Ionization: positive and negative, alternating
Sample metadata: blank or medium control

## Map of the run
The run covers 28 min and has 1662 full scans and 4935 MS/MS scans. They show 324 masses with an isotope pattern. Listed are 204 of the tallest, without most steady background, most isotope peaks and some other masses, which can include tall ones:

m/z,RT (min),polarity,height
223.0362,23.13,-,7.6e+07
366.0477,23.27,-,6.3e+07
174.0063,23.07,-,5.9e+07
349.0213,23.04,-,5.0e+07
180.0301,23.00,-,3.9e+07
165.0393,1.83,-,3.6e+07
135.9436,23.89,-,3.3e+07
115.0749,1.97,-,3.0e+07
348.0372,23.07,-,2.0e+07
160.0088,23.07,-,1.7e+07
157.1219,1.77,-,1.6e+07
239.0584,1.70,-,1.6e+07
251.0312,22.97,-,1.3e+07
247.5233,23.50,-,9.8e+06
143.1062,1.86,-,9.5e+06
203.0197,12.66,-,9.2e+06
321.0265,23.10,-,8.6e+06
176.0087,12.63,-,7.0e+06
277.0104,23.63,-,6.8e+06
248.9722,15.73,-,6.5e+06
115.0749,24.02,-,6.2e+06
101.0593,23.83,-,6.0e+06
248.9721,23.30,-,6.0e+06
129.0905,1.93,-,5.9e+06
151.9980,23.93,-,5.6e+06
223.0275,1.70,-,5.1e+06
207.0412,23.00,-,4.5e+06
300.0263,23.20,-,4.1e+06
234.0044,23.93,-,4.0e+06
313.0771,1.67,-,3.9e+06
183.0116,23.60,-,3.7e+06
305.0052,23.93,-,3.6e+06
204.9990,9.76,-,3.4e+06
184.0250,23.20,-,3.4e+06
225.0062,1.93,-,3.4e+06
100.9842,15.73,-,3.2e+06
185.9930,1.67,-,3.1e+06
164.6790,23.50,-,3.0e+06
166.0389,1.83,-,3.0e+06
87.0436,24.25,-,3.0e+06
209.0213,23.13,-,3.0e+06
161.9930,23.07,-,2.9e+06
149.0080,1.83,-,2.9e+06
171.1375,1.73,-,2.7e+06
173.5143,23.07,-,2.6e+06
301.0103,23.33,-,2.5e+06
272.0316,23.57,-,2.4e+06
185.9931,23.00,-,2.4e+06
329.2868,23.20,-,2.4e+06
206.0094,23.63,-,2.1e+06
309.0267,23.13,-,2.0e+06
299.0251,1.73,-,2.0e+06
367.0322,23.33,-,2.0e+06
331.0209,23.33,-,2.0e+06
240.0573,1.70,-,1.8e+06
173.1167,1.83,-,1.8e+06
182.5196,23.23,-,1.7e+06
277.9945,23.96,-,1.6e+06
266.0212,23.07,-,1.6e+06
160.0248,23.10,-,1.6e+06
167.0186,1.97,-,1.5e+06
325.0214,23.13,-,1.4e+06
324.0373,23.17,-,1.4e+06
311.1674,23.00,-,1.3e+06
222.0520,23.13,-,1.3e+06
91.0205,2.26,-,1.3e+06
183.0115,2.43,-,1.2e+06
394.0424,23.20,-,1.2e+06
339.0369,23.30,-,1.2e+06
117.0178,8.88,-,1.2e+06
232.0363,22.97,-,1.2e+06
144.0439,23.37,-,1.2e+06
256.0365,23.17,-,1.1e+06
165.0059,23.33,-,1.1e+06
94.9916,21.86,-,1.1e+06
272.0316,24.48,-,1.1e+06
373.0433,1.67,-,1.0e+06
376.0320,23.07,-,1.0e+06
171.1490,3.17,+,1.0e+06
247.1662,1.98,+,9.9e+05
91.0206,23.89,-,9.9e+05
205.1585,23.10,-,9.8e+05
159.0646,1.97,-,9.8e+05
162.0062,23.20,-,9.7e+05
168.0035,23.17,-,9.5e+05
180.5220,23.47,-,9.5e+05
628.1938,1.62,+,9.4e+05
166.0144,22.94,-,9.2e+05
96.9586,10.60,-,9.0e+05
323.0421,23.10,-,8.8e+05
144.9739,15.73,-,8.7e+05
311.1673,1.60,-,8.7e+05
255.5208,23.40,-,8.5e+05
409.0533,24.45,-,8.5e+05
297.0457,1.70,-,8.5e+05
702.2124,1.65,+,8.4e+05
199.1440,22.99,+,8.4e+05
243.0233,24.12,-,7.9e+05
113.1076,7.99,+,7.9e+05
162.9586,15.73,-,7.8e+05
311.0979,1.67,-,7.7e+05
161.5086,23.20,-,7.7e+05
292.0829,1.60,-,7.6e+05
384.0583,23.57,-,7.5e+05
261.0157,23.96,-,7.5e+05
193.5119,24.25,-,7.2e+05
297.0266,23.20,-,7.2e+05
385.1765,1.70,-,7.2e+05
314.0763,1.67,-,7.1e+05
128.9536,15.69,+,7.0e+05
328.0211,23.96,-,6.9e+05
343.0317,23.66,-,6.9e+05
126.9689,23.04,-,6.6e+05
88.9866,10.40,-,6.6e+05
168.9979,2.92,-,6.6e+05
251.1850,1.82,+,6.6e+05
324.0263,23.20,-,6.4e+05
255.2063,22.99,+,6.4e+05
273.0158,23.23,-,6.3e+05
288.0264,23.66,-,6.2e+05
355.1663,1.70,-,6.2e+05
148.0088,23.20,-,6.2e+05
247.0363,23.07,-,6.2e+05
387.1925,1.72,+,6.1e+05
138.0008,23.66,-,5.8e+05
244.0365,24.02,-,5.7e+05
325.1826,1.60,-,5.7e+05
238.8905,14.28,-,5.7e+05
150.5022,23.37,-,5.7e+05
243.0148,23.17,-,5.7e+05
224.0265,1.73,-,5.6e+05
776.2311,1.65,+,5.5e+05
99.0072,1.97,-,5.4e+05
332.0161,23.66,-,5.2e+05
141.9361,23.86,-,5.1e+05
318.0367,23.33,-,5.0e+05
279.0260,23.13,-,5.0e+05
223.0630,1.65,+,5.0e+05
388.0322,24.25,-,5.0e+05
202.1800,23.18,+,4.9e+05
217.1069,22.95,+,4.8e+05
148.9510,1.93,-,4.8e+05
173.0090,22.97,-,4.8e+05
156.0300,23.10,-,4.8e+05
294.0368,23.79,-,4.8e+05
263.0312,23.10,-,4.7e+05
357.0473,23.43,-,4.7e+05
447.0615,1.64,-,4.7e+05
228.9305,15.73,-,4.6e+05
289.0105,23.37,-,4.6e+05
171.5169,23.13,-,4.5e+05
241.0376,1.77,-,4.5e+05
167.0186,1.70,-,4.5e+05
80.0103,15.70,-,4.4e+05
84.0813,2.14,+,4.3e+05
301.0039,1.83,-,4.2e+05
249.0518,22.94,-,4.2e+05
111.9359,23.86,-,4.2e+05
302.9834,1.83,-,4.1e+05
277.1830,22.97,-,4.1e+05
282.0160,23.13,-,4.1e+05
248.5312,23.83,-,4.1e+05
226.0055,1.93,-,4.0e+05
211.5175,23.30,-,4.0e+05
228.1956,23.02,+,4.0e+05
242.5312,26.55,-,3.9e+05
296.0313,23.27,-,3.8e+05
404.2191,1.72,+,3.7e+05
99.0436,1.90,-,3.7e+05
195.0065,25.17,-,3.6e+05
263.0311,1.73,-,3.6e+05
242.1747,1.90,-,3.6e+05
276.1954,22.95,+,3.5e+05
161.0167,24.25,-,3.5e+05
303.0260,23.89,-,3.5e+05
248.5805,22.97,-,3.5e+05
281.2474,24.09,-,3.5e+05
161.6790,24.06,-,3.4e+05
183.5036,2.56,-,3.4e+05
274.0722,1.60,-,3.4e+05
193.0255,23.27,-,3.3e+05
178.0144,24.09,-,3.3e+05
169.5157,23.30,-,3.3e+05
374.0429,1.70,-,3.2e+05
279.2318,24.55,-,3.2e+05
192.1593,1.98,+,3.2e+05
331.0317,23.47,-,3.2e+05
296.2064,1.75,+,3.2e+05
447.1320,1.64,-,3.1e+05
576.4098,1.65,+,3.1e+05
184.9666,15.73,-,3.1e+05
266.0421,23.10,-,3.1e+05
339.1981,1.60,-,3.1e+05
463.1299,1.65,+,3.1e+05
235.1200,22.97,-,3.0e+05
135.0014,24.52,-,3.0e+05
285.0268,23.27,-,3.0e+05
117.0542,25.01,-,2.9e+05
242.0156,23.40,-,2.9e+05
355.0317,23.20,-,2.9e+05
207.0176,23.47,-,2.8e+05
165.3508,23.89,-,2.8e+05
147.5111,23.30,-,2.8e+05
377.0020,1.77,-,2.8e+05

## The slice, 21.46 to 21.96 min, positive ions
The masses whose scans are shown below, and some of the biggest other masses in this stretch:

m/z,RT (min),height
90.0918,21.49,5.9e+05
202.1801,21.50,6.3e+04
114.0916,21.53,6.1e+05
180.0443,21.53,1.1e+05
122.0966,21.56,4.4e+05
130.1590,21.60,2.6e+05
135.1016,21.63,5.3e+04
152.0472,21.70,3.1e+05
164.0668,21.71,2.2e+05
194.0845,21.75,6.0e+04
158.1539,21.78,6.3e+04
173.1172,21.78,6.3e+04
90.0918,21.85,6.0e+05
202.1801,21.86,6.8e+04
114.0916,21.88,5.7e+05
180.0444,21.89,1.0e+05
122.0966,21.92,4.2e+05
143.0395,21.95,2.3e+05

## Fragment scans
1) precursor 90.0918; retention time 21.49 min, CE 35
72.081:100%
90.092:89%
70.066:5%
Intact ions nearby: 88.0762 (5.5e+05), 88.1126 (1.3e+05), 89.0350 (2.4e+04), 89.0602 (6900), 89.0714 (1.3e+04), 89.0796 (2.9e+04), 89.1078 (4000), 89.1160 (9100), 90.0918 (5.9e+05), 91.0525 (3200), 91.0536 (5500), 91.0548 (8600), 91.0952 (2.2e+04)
[M+H]+ of C4H11NO; a weak lead is Dimethylethanolamine, CN(C)CCO or something close to it. Estimated probability 0.52.
Possible structures for C4H11NO [M+H]+ (probability):
- Dimethylethanolamine, CN(C)CCO, p=23%
- something else, p=77%

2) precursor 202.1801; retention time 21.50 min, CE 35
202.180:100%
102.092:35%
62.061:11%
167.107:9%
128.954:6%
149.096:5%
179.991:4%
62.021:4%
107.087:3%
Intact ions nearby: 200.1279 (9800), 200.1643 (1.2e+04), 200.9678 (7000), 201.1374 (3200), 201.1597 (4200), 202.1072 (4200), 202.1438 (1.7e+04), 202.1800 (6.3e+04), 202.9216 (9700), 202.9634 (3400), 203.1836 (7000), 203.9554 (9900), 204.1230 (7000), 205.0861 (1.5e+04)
Likely 4-Hydroxy-1-(2-hydroxyethyl)-2,2,6,6-tetramethylpiperidine, CC1(C)CC(O)CC(C)(C)N1CCO or a close isomer (C11H23NO2, [M+H]+). Estimated probability 0.81.
Possible structures for C11H23NO2 [M+H]+ (probability):
- 4-Hydroxy-1-(2-hydroxyethyl)-2,2,6,6-tetramethylpiperidine, CC1(C)CC(O)CC(C)(C)N1CCO, p=28%
- something else, p=72%

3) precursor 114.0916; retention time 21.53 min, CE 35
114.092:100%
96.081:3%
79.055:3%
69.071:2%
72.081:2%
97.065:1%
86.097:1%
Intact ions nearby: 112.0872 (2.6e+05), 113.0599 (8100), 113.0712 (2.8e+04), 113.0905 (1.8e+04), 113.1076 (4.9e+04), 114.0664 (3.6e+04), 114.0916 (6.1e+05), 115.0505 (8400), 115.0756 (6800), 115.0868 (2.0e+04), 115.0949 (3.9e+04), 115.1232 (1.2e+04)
Likely Caprolactam, OC1=NCCCCC1 (C6H11NO, [M+H]+). Estimated probability 0.71.
Possible structures for C6H11NO [M+H]+ (probability):
- Caprolactam, OC1=NCCCCC1, p=71%
- something else, p=29%

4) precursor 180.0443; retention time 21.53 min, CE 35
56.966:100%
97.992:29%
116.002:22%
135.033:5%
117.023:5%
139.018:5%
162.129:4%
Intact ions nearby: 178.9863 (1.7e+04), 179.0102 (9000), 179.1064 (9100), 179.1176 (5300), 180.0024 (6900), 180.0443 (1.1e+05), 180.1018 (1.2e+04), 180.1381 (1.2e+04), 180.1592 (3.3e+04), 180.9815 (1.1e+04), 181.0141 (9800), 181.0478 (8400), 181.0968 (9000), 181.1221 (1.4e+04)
Reads as calcium adduct ion (CaC6H10N3O+). Estimated probability 0.90.

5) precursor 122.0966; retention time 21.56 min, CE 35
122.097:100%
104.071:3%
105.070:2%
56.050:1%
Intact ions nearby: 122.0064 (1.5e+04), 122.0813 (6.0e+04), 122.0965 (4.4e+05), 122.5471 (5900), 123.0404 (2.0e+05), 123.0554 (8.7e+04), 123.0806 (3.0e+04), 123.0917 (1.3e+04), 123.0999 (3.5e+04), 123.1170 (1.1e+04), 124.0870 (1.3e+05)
Ion formula probably C8H12N+.

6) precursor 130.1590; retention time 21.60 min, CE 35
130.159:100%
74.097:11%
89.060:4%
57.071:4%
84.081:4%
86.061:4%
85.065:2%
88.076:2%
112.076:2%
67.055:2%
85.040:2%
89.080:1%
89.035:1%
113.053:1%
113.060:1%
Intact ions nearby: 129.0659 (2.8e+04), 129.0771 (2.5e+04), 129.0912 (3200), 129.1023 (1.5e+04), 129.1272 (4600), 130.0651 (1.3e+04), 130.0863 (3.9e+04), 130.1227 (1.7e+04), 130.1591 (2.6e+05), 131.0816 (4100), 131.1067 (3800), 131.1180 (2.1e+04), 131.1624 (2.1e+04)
The ion is C8H20N+.

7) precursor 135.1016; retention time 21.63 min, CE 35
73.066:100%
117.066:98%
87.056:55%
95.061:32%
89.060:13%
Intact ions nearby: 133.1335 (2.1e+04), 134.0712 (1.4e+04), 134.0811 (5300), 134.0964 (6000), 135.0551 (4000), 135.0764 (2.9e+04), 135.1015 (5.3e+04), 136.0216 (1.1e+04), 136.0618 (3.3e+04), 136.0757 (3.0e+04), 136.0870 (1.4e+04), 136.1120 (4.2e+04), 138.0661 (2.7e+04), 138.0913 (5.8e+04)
C6H15O3+; most likely C6H14O3 as [M+H]+. No structure assigned. Some main peaks are unassigned, so the spectrum may be mixed.

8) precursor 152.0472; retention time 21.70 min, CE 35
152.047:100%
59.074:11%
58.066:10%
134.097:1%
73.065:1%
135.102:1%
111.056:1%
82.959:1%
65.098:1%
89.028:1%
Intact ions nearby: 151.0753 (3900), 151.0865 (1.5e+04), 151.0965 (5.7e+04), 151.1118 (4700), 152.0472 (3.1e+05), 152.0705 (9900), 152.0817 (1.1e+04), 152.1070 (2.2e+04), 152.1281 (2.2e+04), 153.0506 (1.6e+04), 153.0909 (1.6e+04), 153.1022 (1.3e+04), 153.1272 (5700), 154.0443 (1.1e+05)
Ion formula probably C5H11ClNO2+. Estimated probability 0.53.

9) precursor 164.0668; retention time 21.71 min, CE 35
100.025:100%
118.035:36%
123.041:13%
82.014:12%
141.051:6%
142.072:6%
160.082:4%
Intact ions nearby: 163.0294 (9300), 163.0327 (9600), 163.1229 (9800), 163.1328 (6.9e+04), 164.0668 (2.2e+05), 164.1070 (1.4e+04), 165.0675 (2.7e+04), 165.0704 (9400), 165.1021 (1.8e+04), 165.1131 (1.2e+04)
Reads as magnesium adduct ion (MgC6H10N3O+). Estimated probability 0.56.

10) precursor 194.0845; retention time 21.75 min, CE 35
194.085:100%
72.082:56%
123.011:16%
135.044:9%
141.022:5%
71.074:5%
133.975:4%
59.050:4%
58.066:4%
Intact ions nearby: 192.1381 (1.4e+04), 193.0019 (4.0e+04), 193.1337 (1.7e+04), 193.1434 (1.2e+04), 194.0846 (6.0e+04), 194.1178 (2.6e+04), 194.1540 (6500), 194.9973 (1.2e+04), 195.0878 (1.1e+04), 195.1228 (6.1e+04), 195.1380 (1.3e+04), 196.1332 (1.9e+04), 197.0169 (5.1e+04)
[M+H-H2O]+ of C7H17NO4S; a weak lead is 3-[2-hydroxypropyl(methyl)amino]propane-1-sulfonic acid, CC(O)CN(C)CCCS(=O)(=O)O or something close to it. Estimated probability 0.50.
Possible structures for C7H17NO4S [M+H-H2O]+ (probability):
- 3-[2-hydroxypropyl(methyl)amino]propane-1-sulfonic acid, CC(O)CN(C)CCCS(=O)(=O)O, p=43%
- C[N+](C)(CCO)CCCS(=O)(=O)[O-], p=3%
- something else, p=54%

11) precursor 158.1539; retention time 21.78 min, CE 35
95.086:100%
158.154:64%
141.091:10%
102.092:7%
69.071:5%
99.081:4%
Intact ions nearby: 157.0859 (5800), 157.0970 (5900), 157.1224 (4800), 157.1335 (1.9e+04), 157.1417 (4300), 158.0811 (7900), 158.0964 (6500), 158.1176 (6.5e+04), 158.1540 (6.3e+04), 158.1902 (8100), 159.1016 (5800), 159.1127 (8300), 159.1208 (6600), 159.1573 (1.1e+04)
Ion formula probably C9H20NO+. Estimated probability 0.88. The spectrum may be mixed.

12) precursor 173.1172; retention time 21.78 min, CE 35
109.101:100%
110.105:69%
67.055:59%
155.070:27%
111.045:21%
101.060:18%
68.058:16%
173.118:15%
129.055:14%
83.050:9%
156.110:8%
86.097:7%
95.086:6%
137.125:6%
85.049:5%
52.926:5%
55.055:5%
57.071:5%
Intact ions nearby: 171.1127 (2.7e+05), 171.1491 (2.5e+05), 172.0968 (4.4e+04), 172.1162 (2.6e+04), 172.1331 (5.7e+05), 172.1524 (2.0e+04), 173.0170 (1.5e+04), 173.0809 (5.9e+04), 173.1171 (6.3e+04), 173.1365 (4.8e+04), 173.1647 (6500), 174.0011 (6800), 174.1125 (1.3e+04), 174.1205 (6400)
C9H17O3+; most likely C9H16O3 as [M+H]+. No structure assigned. Estimated probability 0.88. The spectrum may be mixed.

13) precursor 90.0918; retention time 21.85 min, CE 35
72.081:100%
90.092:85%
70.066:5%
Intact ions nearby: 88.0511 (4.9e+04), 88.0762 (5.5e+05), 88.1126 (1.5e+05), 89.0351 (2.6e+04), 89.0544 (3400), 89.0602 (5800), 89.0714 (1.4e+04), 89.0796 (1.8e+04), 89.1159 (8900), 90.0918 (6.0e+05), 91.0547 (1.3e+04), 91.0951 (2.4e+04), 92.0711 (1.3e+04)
[M+H]+ of C4H11NO; a weak lead is Dimethylethanolamine, CN(C)CCO or something close to it. Estimated probability 0.52. Class: Organonitrogen compounds.
Possible structures for C4H11NO [M+H]+ (probability):
- Dimethylethanolamine, CN(C)CCO, p=23%
- something else, p=77%

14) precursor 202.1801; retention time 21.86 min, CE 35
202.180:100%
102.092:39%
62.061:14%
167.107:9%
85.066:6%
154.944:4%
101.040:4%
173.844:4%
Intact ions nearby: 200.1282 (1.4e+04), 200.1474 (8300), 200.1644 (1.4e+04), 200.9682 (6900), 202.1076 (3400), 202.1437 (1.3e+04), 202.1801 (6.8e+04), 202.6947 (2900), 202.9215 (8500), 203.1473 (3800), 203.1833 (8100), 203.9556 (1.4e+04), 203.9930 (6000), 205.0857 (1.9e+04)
[M+H]+ of C11H23NO2; a weak lead is 4-Hydroxy-1-(2-hydroxyethyl)-2,2,6,6-tetramethylpiperidine, CC1(C)CC(O)CC(C)(C)N1CCO or something close to it. Estimated probability 0.51.
Possible structures for C11H23NO2 [M+H]+ (probability):
- 4-Hydroxy-1-(2-hydroxyethyl)-2,2,6,6-tetramethylpiperidine, CC1(C)CC(O)CC(C)(C)N1CCO, p=38%
- 1-(2-hydroxyethyl)-2,2,5,6-tetramethylpiperidin-4-ol, CC1C(O)CC(C)(C)N(CCO)C1C, p=4%
- 1-(2-hydroxyethyl)-2,2,5,5-tetramethylpiperidin-4-ol, CC1(C)CN(CCO)C(C)(C)CC1O, p=4%
- something else, p=54%

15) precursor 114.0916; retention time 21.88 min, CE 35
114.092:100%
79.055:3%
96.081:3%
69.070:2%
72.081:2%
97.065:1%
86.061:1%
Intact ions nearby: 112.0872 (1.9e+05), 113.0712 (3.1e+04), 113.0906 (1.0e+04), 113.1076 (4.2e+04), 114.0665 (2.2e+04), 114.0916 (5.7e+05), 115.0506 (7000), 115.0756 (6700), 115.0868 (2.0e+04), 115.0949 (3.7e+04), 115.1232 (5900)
Likely Caprolactam, OC1=NCCCCC1 (C6H11NO, [M+H]+). Estimated probability 0.71.
Possible structures for C6H11NO [M+H]+ (probability):
- Caprolactam, OC1=NCCCCC1, p=71%
- something else, p=29%

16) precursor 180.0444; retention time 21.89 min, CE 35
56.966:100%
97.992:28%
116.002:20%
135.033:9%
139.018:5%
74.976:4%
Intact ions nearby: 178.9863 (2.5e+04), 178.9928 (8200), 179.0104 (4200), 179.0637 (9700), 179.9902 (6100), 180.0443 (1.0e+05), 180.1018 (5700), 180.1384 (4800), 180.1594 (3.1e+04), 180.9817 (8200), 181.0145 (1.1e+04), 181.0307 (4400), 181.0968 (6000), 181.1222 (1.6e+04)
Reads as calcium adduct ion (CaC6H10N3O+). Estimated probability 0.90.

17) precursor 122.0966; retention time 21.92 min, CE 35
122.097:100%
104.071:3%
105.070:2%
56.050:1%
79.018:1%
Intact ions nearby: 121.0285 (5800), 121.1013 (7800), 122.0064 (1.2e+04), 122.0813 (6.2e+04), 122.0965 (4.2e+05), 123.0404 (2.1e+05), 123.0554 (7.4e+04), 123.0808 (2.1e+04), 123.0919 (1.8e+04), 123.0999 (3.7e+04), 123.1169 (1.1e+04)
Ion formula probably C8H12N+.

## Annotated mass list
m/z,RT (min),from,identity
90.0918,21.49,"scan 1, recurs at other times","tentatively Dimethylethanolamine or an isomer, C4H11NO [M+H]+ (perhaps background, or a peak's tail)"
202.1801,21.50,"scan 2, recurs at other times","likely 4-Hydroxy-1-(2-hydroxyethyl)-2,2,6,6-tetramethylpiperidine or an isomer, C11H23NO2 [M+H]+, usually a lab contaminant (perhaps background, or a peak's tail)"
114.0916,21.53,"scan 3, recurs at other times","likely Caprolactam, C6H11NO [M+H]+, usually a lab contaminant (perhaps background, or a peak's tail)"
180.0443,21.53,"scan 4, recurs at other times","probably a calcium adduct ion (perhaps background, or a peak's tail)"
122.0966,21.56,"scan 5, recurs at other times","tentatively C8H12N+ (perhaps background, or a peak's tail)"
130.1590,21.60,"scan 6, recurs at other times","probably C8H20N+ (perhaps background, or a peak's tail)"
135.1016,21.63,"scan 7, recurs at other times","probably C6H14O3 [M+H]+ (the spectrum may be mixed) (perhaps background, or a peak's tail)"
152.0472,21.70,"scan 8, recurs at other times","tentatively C5H11ClNO2+ (perhaps background, or a peak's tail)"
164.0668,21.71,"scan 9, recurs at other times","probably a magnesium adduct ion (perhaps background, or a peak's tail)"
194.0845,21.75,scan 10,"tentatively 3-[2-hydroxypropyl(methyl)amino]propane-1-sulfonic acid or an isomer, C7H17NO4S [M+H-H2O]+, usually a lab contaminant"
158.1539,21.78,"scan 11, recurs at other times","tentatively C9H20NO+ (the spectrum may be mixed) (perhaps background, or a peak's tail)"
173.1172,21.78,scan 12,probably C9H16O3 [M+H]+ (the spectrum may be mixed)
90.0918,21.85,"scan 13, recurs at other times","tentatively Dimethylethanolamine or an isomer, C4H11NO [M+H]+ (perhaps background, or a peak's tail)"
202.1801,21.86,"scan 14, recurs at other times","tentatively 4-Hydroxy-1-(2-hydroxyethyl)-2,2,6,6-tetramethylpiperidine or an isomer, C11H23NO2 [M+H]+, usually a lab contaminant (perhaps background, or a peak's tail)"
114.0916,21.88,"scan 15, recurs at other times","likely Caprolactam, C6H11NO [M+H]+, usually a lab contaminant (perhaps background, or a peak's tail)"
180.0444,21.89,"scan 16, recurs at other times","probably a calcium adduct ion (perhaps background, or a peak's tail)"
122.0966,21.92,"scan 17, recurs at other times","tentatively C8H12N+ (perhaps background, or a peak's tail)"
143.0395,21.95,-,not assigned